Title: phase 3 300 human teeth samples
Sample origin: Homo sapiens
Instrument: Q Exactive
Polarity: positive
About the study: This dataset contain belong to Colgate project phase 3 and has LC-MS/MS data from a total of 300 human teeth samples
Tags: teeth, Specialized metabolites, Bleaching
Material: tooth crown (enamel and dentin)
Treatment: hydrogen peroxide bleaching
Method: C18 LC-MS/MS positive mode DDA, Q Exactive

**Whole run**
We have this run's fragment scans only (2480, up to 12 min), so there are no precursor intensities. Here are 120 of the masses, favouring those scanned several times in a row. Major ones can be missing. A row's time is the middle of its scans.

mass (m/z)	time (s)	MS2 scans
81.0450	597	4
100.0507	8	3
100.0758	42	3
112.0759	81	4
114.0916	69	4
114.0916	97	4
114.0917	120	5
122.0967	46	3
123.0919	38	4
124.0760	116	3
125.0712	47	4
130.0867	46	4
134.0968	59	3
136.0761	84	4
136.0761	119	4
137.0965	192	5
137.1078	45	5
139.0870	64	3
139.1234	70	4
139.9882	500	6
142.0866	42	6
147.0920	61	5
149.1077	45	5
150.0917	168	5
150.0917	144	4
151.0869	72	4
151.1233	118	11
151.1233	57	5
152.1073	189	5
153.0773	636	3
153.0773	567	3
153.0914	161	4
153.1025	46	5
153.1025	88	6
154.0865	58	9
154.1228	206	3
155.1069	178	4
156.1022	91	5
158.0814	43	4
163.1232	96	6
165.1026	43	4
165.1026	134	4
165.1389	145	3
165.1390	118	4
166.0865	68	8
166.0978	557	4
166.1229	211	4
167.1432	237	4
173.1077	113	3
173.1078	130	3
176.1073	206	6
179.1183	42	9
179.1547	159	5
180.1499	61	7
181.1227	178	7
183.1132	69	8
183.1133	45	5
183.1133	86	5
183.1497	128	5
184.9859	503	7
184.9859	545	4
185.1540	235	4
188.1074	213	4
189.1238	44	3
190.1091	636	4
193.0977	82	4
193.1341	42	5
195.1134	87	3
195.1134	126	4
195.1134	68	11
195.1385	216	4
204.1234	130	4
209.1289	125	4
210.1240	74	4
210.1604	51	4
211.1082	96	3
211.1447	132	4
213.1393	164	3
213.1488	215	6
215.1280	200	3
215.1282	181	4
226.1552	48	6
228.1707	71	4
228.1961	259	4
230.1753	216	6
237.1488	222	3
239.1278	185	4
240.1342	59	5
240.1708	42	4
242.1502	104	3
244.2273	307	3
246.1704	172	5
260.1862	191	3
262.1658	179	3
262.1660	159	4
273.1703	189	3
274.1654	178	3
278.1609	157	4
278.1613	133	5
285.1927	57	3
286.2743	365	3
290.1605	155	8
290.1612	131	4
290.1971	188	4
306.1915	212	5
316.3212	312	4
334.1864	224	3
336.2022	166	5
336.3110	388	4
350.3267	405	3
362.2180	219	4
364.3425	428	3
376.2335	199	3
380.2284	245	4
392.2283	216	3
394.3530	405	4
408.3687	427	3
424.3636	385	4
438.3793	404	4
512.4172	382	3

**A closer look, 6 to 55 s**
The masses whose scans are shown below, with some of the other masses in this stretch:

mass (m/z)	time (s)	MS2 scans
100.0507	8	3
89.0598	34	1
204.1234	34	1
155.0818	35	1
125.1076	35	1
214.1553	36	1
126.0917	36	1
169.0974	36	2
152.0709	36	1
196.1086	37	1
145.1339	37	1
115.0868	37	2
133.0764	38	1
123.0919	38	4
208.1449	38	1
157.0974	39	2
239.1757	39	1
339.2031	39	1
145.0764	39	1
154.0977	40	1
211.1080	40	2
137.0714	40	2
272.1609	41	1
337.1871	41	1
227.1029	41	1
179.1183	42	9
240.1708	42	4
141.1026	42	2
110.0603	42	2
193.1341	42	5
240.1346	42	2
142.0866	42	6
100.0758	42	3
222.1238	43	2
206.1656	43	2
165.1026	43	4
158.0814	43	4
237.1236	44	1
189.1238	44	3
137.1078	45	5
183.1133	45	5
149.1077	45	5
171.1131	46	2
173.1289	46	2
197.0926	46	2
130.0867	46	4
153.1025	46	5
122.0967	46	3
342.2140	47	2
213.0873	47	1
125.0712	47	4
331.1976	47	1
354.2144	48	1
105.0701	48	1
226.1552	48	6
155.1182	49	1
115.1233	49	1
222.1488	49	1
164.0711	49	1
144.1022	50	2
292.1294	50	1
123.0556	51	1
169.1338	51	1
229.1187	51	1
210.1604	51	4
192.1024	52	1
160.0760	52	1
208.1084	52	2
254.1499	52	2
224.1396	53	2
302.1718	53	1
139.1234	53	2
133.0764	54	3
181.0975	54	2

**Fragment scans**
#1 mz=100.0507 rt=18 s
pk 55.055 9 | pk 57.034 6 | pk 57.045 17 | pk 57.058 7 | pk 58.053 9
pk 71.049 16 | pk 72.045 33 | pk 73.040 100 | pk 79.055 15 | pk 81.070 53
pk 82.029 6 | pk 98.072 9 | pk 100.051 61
C3H6N3O+; most likely C3H5N3O as [M+H]+. No structure assigned.
Fragment ions:
100.051: C3H6N3O+ precursor
73.040: C2H5N2O+ (loss of HCN)
57.045: C2H5N2+ (loss of HNCO)

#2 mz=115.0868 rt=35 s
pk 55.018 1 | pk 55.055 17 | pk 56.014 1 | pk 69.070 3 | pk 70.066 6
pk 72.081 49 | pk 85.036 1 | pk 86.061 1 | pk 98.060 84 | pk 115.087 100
Ion formula C5H11N2O+; adduct and structure open.
Fragment ions:
115.087: C5H11N2O+ precursor
98.060: C5H8NO+ (loss of NH3)
72.081: C4H10N+ (loss of HNCO)
70.066: C4H8N+ (loss of CH3NO)
55.055: C4H7+ (loss of CH4N2O)

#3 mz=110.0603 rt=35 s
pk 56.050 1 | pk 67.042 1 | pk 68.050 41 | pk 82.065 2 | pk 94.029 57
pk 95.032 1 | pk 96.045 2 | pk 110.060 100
Ion formula C6H8NO+; adduct and structure open.
Fragment ions:
110.060: C6H8NO+ precursor
94.029: C5H4NO+ (loss of CH4)
68.050: C4H6N+ (loss of C2H2O)

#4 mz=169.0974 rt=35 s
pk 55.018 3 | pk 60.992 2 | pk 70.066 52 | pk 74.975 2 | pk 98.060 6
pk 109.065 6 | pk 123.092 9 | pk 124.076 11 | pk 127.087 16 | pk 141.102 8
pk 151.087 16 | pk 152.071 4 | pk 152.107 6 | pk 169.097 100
Ion formula C8H13N2O2+; adduct and structure open. Likely class: Carboxylic acids and derivatives.
Fragment ions:
169.097: C8H13N2O2+ precursor
152.071: C8H10NO2+ (loss of NH3)
151.087: C8H11N2O+ (loss of H2O)
141.102: C7H13N2O+ (loss of CO)
127.087: C6H11N2O+ (loss of C2H2O)
124.076: C7H10NO+ (loss of CH3NO)
109.065: C7H9O+ (loss of CH4N2O)
98.060: C5H8NO+ (loss of C3H5NO)
70.066: C4H8N+ (loss of C4H5NO2)
55.018: C3H3O+

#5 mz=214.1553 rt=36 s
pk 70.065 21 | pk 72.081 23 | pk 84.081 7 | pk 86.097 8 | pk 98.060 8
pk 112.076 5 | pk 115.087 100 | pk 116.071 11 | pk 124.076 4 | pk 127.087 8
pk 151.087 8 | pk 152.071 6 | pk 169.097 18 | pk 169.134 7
Tentative composition C10H20N3O2+. Likely class: Carboxylic acids and derivatives.
Fragment ions:
169.134: C9H17N2O+ (loss of CH3NO)
169.097: C8H13N2O2+ (loss of C2H7N)
151.087: C8H11N2O+
127.087: C6H11N2O+ (loss of C4H9NO)
116.071: C5H10NO2+ (loss of C5H10N2)
115.087: C5H11N2O+ (loss of C5H9NO)
112.076: C6H10NO+
98.060: C5H8NO+
86.097: C5H12N+
84.081: C5H10N+
72.081: C4H10N+
70.065: C4H8N+

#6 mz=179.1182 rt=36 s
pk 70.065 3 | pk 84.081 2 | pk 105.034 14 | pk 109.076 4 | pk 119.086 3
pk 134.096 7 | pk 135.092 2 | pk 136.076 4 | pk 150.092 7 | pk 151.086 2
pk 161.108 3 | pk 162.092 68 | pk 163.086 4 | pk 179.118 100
Ion formula C10H15N2O+; adduct and structure open.
Fragment ions:
179.118: C10H15N2O+ precursor
163.086: C9H11N2O+ (loss of CH4)
162.092: C10H12NO+ (loss of NH3)
161.108: C10H13N2+ (loss of H2O)
150.092: C9H12NO+ (loss of CH3N)
136.076: C8H10NO+ (loss of C2H5N)
134.096: C9H12N+ (loss of CH3NO)
109.076: C6H9N2+ (loss of C4H6O)
105.034: C7H5O+ (loss of C3H10N2)
70.065: C4H8N+

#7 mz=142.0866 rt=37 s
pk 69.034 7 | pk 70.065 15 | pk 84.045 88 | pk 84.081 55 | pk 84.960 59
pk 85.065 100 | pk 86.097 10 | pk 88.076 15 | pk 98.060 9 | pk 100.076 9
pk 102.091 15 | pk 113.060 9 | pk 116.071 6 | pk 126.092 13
Ion formula C7H12NO2+; adduct and structure open.
Fragment ions:
116.071: C5H10NO2+ (loss of C2H2)
113.060: C6H9O2+ (loss of CH3N)
100.076: C5H10NO+ (loss of C2H2O)
98.060: C5H8NO+ (loss of C2H4O)
88.076: C4H10NO+ (loss of C3H2O)
86.097: C5H12N+ (loss of C2O2)
85.065: C5H9O+ (loss of C2H3NO)
84.081: C5H10N+ (loss of C2H2O2)
84.045: C4H6NO+ (loss of C3H6O)
70.065: C4H8N+ (loss of C3H4O2)
69.034: C4H5O+ (loss of C3H7NO)

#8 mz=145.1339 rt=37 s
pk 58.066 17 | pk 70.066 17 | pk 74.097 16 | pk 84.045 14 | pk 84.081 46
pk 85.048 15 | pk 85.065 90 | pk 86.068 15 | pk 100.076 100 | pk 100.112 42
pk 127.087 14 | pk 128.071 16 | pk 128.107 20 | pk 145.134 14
C7H17N2O+; most likely C7H16N2O as [M+H]+. No structure assigned.
Fragment ions:
145.134: C7H17N2O+ precursor
128.107: C7H14NO+ (loss of NH3)
100.112: C6H14N+ (loss of CH3NO)
100.076: C5H10NO+ (loss of C2H7N)
85.065: C5H9O+ (loss of C2H8N2)
84.081: C5H10N+ (loss of C2H7NO)
74.097: C4H12N+ (loss of C3H5NO)
70.066: C4H8N+ (loss of C3H9NO)
58.066: C3H8N+ (loss of C4H9NO)

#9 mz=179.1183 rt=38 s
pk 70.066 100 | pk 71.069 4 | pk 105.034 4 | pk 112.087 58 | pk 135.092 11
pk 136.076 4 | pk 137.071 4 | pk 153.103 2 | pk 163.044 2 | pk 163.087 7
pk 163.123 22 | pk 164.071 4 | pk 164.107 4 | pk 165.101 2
Ion formula C10H15N2O+; adduct and structure open.
Fragment ions:
163.087: C9H11N2O+ (loss of CH4)
136.076: C8H10NO+ (loss of C2H5N)
135.092: C8H11N2+ (loss of C2H4O)
70.066: C4H8N+

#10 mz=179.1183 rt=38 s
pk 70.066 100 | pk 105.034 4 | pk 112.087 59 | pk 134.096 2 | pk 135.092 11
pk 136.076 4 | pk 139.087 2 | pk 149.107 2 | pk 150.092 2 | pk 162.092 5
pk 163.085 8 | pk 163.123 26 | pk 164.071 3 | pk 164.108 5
Ion formula C10H15N2O+; adduct and structure open.
Fragment ions:
162.092: C10H12NO+ (loss of NH3)
135.092: C8H11N2+ (loss of C2H4O)
70.066: C4H8N+

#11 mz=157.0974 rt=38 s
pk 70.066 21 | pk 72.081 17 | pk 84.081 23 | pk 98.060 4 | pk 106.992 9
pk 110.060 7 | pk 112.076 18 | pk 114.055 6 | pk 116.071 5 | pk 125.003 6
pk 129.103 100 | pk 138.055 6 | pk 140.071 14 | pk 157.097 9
Ion formula C7H13N2O2+; adduct and structure open.
Fragment ions:
157.097: C7H13N2O2+ precursor
140.071: C7H10NO2+ (loss of NH3)
129.103: C6H13N2O+ (loss of CO)
116.071: C5H10NO2+ (loss of C2H3N)
114.055: C5H8NO2+ (loss of C2H5N)
112.076: C6H10NO+ (loss of CH3NO)
110.060: C6H8NO+ (loss of CH5NO)
98.060: C5H8NO+ (loss of C2H5NO)
84.081: C5H10N+ (loss of C2H3NO2)
72.081: C4H10N+ (loss of C3H3NO2)
70.066: C4H8N+ (loss of C3H5NO2)

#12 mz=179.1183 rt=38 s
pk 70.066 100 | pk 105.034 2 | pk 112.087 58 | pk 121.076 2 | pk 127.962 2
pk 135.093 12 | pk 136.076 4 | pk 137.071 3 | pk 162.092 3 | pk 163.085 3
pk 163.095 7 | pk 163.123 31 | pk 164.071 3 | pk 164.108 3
Ion formula C10H15N2O+; adduct and structure open.
Fragment ions:
135.093: C8H11N2+ (loss of C2H4O)
70.066: C4H8N+

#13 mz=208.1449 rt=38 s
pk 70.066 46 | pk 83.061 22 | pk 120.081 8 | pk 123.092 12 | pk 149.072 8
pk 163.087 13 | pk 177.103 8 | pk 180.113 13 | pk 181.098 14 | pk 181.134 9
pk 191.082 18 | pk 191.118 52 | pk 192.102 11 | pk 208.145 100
Ion formula C11H18N3O+; adduct and structure open.
Structure candidates, most likely first:
Cytisine, O=c1cccc2n1CC1CNCC2C1 as [M+NH4]+ 0.09
Cc1nc2n(c(=O)c1CCN)CCCC2 as [M+H]+ 0.04
not listed 0.87
Fragment ions:
208.145: C11H18N3O+ precursor
191.118: C11H15N2O+ (loss of NH3)
181.134: C10H17N2O+ (loss of HCN)
180.113: C9H14N3O+ (loss of C2H4)
177.103: C10H13N2O+ (loss of CH5N)
163.087: C9H11N2O+ (loss of C2H7N)
149.072: C8H9N2O+ (loss of C3H9N)
120.081: C8H10N+ (loss of C3H8N2O)
83.061: C4H7N2+
70.066: C4H8N+

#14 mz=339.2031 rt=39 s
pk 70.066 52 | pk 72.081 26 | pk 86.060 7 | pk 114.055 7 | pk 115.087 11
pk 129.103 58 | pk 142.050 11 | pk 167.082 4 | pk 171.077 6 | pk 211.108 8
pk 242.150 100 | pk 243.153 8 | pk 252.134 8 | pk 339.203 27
C16H27N4O4+; most likely C16H26N4O4 as [M+H]+. No structure assigned. Likely class: Carboxylic acids and derivatives.
Fragment ions:
339.203: C16H27N4O4+ precursor
252.134: C12H18N3O3+ (loss of C4H9NO)
242.150: C11H20N3O3+ (loss of C5H7NO)
211.108: C10H15N2O3+
171.077: C7H11N2O3+
167.082: C8H11N2O2+
142.050: C6H8NO3+
129.103: C6H13N2O+
115.087: C5H11N2O+
114.055: C5H8NO2+
86.060: C4H8NO+
72.081: C4H10N+
70.066: C4H8N+

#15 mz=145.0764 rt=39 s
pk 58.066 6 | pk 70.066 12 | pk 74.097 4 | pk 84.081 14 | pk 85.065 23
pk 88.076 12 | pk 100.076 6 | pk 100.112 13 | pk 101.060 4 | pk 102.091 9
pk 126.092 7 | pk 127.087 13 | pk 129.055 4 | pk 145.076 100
Tentative composition C9H9N2+. Possibly formed in the source.

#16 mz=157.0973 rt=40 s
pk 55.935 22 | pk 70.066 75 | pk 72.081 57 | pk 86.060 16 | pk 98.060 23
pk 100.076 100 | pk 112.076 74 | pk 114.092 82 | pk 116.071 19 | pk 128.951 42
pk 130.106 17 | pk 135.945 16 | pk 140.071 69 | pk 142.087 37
C7H13N2O2+; most likely C7H12N2O2 as [M+H]+. No structure assigned.
Fragment ions:
140.071: C7H10NO2+ (loss of NH3)
116.071: C5H10NO2+ (loss of C2H3N)
114.092: C6H12NO+ (loss of HNCO)
112.076: C6H10NO+ (loss of CH3NO)
100.076: C5H10NO+ (loss of C2H3NO)
98.060: C5H8NO+ (loss of C2H5NO)
86.060: C4H8NO+ (loss of C3H5NO)
72.081: C4H10N+ (loss of C3H3NO2)
70.066: C4H8N+ (loss of C3H5NO2)

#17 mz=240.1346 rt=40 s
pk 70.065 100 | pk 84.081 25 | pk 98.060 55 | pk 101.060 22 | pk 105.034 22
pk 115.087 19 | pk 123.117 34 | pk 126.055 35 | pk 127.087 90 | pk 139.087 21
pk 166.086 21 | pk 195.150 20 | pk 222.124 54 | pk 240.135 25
Ion formula C11H18N3O3+; adduct and structure open. Likely class: Carboxylic acids and derivatives.
Fragment ions:
240.135: C11H18N3O3+ precursor
222.124: C11H16N3O2+ (loss of H2O)
166.086: C9H12NO2+ (loss of C2H6N2O)
139.087: C7H11N2O+
127.087: C6H11N2O+
126.055: C6H8NO2+
123.117: C9H15+
115.087: C5H11N2O+
105.034: C7H5O+
101.060: C5H9O2+
98.060: C5H8NO+
84.081: C5H10N+
70.065: C4H8N+

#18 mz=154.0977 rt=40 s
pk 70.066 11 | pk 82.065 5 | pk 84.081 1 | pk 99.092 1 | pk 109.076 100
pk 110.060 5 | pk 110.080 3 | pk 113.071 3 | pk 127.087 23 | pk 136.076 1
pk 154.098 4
Ion formula C7H12N3O+; adduct and structure open. Likely class: Carboxylic acids and derivatives.
Fragment ions:
154.098: C7H12N3O+ precursor
127.087: C6H11N2O+ (loss of HCN)
110.060: C6H8NO+ (loss of CH4N2)
109.076: C6H9N2+ (loss of CH3NO)
82.065: C5H8N+ (loss of C2H4N2O)
70.066: C4H8N+ (loss of C3H4N2O)

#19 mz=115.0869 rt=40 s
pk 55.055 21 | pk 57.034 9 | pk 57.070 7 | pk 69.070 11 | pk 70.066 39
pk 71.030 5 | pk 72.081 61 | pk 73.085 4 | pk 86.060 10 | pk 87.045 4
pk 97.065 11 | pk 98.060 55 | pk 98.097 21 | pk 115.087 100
Ion formula C5H11N2O+; adduct and structure open.
Fragment ions:
115.087: C5H11N2O+ precursor
98.060: C5H8NO+ (loss of NH3)
86.060: C4H8NO+ (loss of CH3N)
72.081: C4H10N+ (loss of HNCO)
70.066: C4H8N+ (loss of CH3NO)
57.070: C4H9+ (loss of CH2N2O)
57.034: C3H5O+ (loss of C2H6N2)
55.055: C4H7+ (loss of CH4N2O)

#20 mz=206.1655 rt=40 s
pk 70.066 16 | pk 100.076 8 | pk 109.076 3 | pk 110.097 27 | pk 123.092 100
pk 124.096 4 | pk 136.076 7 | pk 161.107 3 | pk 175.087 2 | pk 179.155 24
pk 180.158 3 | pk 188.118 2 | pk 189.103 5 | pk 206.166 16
Ion formula C12H20N3+; adduct and structure open.
Fragment ions:
206.166: C12H20N3+ precursor
179.155: C11H19N2+ (loss of HCN)
110.097: C7H12N+ (loss of C5H8N2)
70.066: C4H8N+

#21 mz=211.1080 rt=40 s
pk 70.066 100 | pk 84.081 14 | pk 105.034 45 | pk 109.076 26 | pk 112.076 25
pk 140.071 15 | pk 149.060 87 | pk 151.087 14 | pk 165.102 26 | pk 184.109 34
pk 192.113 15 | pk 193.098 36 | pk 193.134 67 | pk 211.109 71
Ion formula C10H15N2O3+; adduct and structure open.
Fragment ions:
211.109: C10H15N2O3+ precursor
193.098: C10H13N2O2+ (loss of H2O)
165.102: C9H13N2O+ (loss of CH2O2)
151.087: C8H11N2O+ (loss of C2H4O2)
149.060: C9H9O2+ (loss of CH6N2O)
140.071: C7H10NO2+ (loss of C3H5NO)
112.076: C6H10NO+ (loss of C4H5NO2)
109.076: C6H9N2+
105.034: C7H5O+
84.081: C5H10N+
70.066: C4H8N+

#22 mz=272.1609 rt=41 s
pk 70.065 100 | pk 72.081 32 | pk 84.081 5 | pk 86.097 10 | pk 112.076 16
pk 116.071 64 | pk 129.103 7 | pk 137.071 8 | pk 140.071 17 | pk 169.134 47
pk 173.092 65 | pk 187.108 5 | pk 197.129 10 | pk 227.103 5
C12H22N3O4+; most likely C12H21N3O4 as [M+H]+. No structure assigned.
Fragment ions:
227.103: C10H15N2O4+ (loss of C2H7N)
197.129: C10H17N2O2+ (loss of C2H5NO2)
187.108: C8H15N2O3+ (loss of C4H7NO)
173.092: C7H13N2O3+ (loss of C5H9NO)
169.134: C9H17N2O+
140.071: C7H10NO2+
137.071: C7H9N2O+
129.103: C6H13N2O+
116.071: C5H10NO2+
112.076: C6H10NO+
86.097: C5H12N+
84.081: C5H10N+
72.081: C4H10N+
70.065: C4H8N+

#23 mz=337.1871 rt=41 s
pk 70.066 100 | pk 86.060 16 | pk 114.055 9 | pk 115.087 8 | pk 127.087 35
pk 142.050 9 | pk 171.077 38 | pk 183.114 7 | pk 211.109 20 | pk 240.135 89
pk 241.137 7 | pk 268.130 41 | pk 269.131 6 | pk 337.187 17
C16H25N4O4+; most likely C16H24N4O4 as [M+H]+. No structure assigned.
Fragment ions:
337.187: C16H25N4O4+ precursor
268.130: C12H18N3O4+ (loss of C4H7N)
240.135: C11H18N3O3+ (loss of C5H7NO)
211.109: C10H15N2O3+
183.114: C9H15N2O2+
171.077: C7H11N2O3+
142.050: C6H8NO3+
127.087: C6H11N2O+
115.087: C5H11N2O+
114.055: C5H8NO2+
86.060: C4H8NO+
70.066: C4H8N+

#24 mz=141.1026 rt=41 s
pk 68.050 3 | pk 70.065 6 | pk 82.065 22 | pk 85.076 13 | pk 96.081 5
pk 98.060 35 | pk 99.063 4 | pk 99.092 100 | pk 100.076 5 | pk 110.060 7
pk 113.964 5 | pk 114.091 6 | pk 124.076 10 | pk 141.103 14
Ion formula C7H13N2O+; adduct and structure open.
Fragment ions:
141.103: C7H13N2O+ precursor
124.076: C7H10NO+ (loss of NH3)
114.091: C6H12NO+ (loss of HCN)
110.060: C6H8NO+ (loss of CH5N)
100.076: C5H10NO+ (loss of C2H3N)
99.092: C5H11N2+ (loss of C2H2O)
98.060: C5H8NO+ (loss of C2H5N)
96.081: C6H10N+ (loss of CH3NO)
85.076: C4H9N2+ (loss of C3H4O)
82.065: C5H8N+ (loss of C2H5NO)
70.065: C4H8N+ (loss of C3H5NO)

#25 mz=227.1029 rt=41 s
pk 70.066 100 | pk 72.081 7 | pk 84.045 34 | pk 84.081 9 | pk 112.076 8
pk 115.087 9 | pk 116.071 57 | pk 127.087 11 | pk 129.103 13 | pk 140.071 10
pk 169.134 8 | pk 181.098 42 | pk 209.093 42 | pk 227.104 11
C10H15N2O4+; most likely C10H14N2O4 as [M+H]+. No structure assigned.
Fragment ions:
227.104: C10H15N2O4+ precursor
209.093: C10H13N2O3+ (loss of H2O)
181.098: C9H13N2O2+ (loss of CH2O2)
140.071: C7H10NO2+ (loss of C3H5NO2)
129.103: C6H13N2O+ (loss of C4H2O3)
127.087: C6H11N2O+
116.071: C5H10NO2+
115.087: C5H11N2O+
112.076: C6H10NO+
84.081: C5H10N+
84.045: C4H6NO+
72.081: C4H10N+
70.066: C4H8N+

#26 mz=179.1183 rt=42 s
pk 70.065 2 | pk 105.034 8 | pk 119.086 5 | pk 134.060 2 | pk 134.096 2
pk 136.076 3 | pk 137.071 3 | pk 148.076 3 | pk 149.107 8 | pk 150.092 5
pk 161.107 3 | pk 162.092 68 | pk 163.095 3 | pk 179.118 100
Ion formula C10H15N2O+; adduct and structure open.
Fragment ions:
179.118: C10H15N2O+ precursor
162.092: C10H12NO+ (loss of NH3)
161.107: C10H13N2+ (loss of H2O)
150.092: C9H12NO+ (loss of CH3N)
149.107: C9H13N2+ (loss of CH2O)
148.076: C9H10NO+ (loss of CH5N)
137.071: C7H9N2O+ (loss of C3H6)
136.076: C8H10NO+ (loss of C2H5N)
119.086: C9H11+ (loss of CH4N2O)
105.034: C7H5O+ (loss of C3H10N2)

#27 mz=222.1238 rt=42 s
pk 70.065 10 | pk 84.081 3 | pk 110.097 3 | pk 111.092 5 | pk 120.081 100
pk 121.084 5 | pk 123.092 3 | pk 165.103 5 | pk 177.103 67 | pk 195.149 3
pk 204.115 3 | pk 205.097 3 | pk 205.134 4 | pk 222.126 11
Ion formula C11H16N3O2+; adduct and structure open.
Fragment ions:
222.126: C11H16N3O2+ precursor
177.103: C10H13N2O+ (loss of CH3NO)
165.103: C9H13N2O+ (loss of C2H3NO)
120.081: C8H10N+
111.092: C6H11N2+
70.065: C4H8N+

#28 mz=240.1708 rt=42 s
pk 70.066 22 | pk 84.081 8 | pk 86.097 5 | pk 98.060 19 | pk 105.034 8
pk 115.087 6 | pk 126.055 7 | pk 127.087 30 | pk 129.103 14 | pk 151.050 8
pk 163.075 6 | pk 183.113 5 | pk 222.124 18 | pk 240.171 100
Tentative composition C12H22N3O2+.
Fragment ions:
240.171: C12H22N3O2+ precursor
183.113: C9H15N2O2+ (loss of C3H7N)
129.103: C6H13N2O+
127.087: C6H11N2O+
126.055: C6H8NO2+
115.087: C5H11N2O+
105.034: C7H5O+
98.060: C5H8NO+
86.097: C5H12N+
84.081: C5H10N+
70.066: C4H8N+

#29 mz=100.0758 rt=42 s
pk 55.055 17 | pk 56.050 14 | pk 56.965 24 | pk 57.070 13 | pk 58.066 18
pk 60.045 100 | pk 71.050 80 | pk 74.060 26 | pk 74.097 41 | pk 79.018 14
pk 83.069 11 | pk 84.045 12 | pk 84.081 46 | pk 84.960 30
Ion formula C5H10NO+; adduct and structure open.
Fragment ions:
84.045: C4H6NO+ (loss of CH4)
74.060: C3H8NO+ (loss of C2H2)
71.050: C4H7O+ (loss of CH3N)
60.045: C2H6NO+ (loss of C3H4)
58.066: C3H8N+ (loss of C2H2O)
57.070: C4H9+ (loss of HNCO)
56.050: C3H6N+ (loss of C2H4O)
55.055: C4H7+ (loss of CH3NO)

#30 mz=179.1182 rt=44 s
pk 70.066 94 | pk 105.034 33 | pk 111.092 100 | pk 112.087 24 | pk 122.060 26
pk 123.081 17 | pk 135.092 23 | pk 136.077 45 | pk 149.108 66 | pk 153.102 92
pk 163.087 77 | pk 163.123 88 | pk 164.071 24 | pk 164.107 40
Ion formula C10H15N2O+; adduct and structure open.
Fragment ions:
163.087: C9H11N2O+ (loss of CH4)
153.102: C8H13N2O+ (loss of C2H2)
149.108: C9H13N2+ (loss of CH2O)
136.077: C8H10NO+ (loss of C2H5N)
135.092: C8H11N2+ (loss of C2H4O)
122.060: C7H8NO+ (loss of C3H7N)
111.092: C6H11N2+ (loss of C4H4O)
105.034: C7H5O+ (loss of C3H10N2)
70.066: C4H8N+

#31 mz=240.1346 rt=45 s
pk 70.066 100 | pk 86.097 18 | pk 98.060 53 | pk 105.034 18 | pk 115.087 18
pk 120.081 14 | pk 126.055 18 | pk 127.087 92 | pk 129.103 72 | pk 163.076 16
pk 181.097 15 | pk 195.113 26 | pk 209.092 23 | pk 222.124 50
C11H18N3O3+; most likely C11H17N3O3 as [M+H]+. No structure assigned. Likely class: Carboxylic acids and derivatives.
Fragment ions:
222.124: C11H16N3O2+ (loss of H2O)
209.092: C10H13N2O3+ (loss of CH5N)
195.113: C10H15N2O2+ (loss of CH3NO)
181.097: C9H13N2O2+ (loss of C2H5NO)
163.076: C10H11O2+ (loss of CH7N3O)
129.103: C6H13N2O+
127.087: C6H11N2O+
126.055: C6H8NO2+
120.081: C8H10N+
115.087: C5H11N2O+
105.034: C7H5O+
98.060: C5H8NO+
86.097: C5H12N+
70.066: C4H8N+

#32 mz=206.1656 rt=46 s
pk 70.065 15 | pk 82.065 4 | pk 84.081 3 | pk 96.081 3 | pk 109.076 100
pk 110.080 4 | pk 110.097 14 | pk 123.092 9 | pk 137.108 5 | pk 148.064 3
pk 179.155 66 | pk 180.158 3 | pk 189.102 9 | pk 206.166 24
Ion formula C12H20N3+; adduct and structure open.
Fragment ions:
206.166: C12H20N3+ precursor
179.155: C11H19N2+ (loss of HCN)
137.108: C8H13N2+ (loss of C4H7N)
110.097: C7H12N+ (loss of C5H8N2)
109.076: C6H9N2+ (loss of C6H11N)
70.065: C4H8N+

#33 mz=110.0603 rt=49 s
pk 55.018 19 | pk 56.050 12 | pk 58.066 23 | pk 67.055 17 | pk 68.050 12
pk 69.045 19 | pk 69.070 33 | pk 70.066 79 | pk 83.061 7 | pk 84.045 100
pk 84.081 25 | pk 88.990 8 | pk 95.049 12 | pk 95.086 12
Ion formula C6H8NO+; adduct and structure open.
Fragment ions:
84.045: C4H6NO+ (loss of C2H2)
68.050: C4H6N+ (loss of C2H2O)
67.055: C5H7+ (loss of HNCO)
56.050: C3H6N+ (loss of C3H2O)
55.018: C3H3O+ (loss of C3H5N)

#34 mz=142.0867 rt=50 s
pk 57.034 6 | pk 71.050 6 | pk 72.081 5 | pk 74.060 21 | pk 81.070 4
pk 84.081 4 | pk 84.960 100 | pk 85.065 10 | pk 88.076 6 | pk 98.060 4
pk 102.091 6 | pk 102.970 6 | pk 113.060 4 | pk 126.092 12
Tentative composition C7H12NO2+. A better scan would help confirm this. Some main peaks are unassigned, so the spectrum may be mixed.

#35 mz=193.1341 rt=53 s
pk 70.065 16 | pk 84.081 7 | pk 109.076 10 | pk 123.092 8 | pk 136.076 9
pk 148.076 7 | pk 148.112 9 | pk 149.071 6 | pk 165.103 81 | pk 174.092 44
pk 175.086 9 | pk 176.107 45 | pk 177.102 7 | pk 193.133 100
Ion formula C11H17N2O+; adduct and structure open.
Fragment ions:
193.133: C11H17N2O+ precursor
177.102: C10H13N2O+ (loss of CH4)
176.107: C11H14NO+ (loss of NH3)
165.103: C9H13N2O+ (loss of C2H4)
149.071: C8H9N2O+ (loss of C3H8)
148.112: C10H14N+ (loss of CH3NO)
148.076: C9H10NO+ (loss of C2H7N)
136.076: C8H10NO+ (loss of C3H7N)
109.076: C6H9N2+ (loss of C5H8O)
84.081: C5H10N+
70.065: C4H8N+

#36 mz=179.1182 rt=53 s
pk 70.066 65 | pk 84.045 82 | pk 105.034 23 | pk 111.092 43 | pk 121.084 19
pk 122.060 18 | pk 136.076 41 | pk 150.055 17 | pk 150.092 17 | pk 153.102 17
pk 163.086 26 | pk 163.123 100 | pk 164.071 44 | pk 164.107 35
Tentative composition C10H15N2O+. Possibly formed in the source.
Fragment ions:
163.086: C9H11N2O+ (loss of CH4)
153.102: C8H13N2O+ (loss of C2H2)
150.092: C9H12NO+ (loss of CH3N)
136.076: C8H10NO+ (loss of C2H5N)
122.060: C7H8NO+ (loss of C3H7N)
111.092: C6H11N2+ (loss of C4H4O)
105.034: C7H5O+ (loss of C3H10N2)
84.045: C4H6NO+ (loss of C6H9N)
70.066: C4H8N+

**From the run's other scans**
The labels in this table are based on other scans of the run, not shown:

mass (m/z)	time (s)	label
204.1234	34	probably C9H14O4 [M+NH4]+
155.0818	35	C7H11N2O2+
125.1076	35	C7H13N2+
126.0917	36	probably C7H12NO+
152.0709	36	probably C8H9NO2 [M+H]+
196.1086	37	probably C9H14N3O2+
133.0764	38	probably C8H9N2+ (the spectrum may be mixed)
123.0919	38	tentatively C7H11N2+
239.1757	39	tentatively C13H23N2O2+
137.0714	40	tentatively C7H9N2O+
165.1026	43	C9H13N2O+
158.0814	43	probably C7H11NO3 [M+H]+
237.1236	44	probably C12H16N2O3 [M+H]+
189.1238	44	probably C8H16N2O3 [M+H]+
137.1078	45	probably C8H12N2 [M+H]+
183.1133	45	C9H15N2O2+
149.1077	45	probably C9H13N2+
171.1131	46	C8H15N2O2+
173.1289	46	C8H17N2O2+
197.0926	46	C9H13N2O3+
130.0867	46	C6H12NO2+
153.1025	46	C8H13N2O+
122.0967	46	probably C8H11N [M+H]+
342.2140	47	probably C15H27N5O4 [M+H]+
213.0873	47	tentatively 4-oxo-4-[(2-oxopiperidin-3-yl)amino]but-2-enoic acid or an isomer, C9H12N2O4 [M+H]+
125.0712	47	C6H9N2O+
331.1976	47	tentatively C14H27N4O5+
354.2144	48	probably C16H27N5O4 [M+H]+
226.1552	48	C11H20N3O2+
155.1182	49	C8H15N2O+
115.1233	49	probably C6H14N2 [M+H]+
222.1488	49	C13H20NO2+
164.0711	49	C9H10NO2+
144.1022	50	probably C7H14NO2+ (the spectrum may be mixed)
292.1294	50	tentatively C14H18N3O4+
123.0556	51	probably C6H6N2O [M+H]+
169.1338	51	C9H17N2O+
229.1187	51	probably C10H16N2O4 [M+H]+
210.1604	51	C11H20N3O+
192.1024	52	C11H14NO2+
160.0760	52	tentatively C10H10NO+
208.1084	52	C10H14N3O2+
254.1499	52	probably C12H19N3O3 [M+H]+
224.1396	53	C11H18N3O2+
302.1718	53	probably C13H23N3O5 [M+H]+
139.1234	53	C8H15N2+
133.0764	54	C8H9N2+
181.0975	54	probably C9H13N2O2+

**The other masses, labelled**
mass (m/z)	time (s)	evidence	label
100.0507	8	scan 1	probably C3H5N3O [M+H]+
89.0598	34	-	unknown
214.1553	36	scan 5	tentatively C10H20N3O2+
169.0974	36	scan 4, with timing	probably [M+NH4]+ of the molecule that gives 152.0709 (C8H9NO2)
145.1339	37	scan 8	probably C7H16N2O [M+H]+
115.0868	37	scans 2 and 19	C5H11N2O+
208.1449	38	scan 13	C11H18N3O+
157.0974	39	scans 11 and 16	probably C7H12N2O2 [M+H]+
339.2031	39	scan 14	probably C16H26N4O4 [M+H]+
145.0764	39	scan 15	tentatively C9H9N2+
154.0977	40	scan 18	C7H12N3O+
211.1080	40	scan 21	C10H15N2O3+
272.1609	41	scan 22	probably C12H21N3O4 [M+H]+
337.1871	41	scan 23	probably C16H24N4O4 [M+H]+
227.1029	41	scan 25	probably C10H14N2O4 [M+H]+
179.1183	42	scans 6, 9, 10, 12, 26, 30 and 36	C10H15N2O+
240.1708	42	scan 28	tentatively C12H22N3O2+
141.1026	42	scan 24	C7H13N2O+
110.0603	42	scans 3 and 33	C6H8NO+
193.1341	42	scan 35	C11H17N2O+
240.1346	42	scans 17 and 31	probably C11H17N3O3 [M+H]+
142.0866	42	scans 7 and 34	C7H12NO2+
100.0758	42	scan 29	C5H10NO+
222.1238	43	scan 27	C11H16N3O2+
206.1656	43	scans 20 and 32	C12H20N3+
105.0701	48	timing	probably [M+H-NH3]+ of the molecule that gives 122.0967 (C8H11N)

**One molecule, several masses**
- At 36 s, 2 masses probably come from one molecule, C8H9NO2: 152.0709 [M+H]+ and 169.0974 [M+NH4]+.
- At 46 s, 2 masses probably come from one molecule, C8H11N: 122.0967 [M+H]+ and 105.0701 [M+H-NH3]+.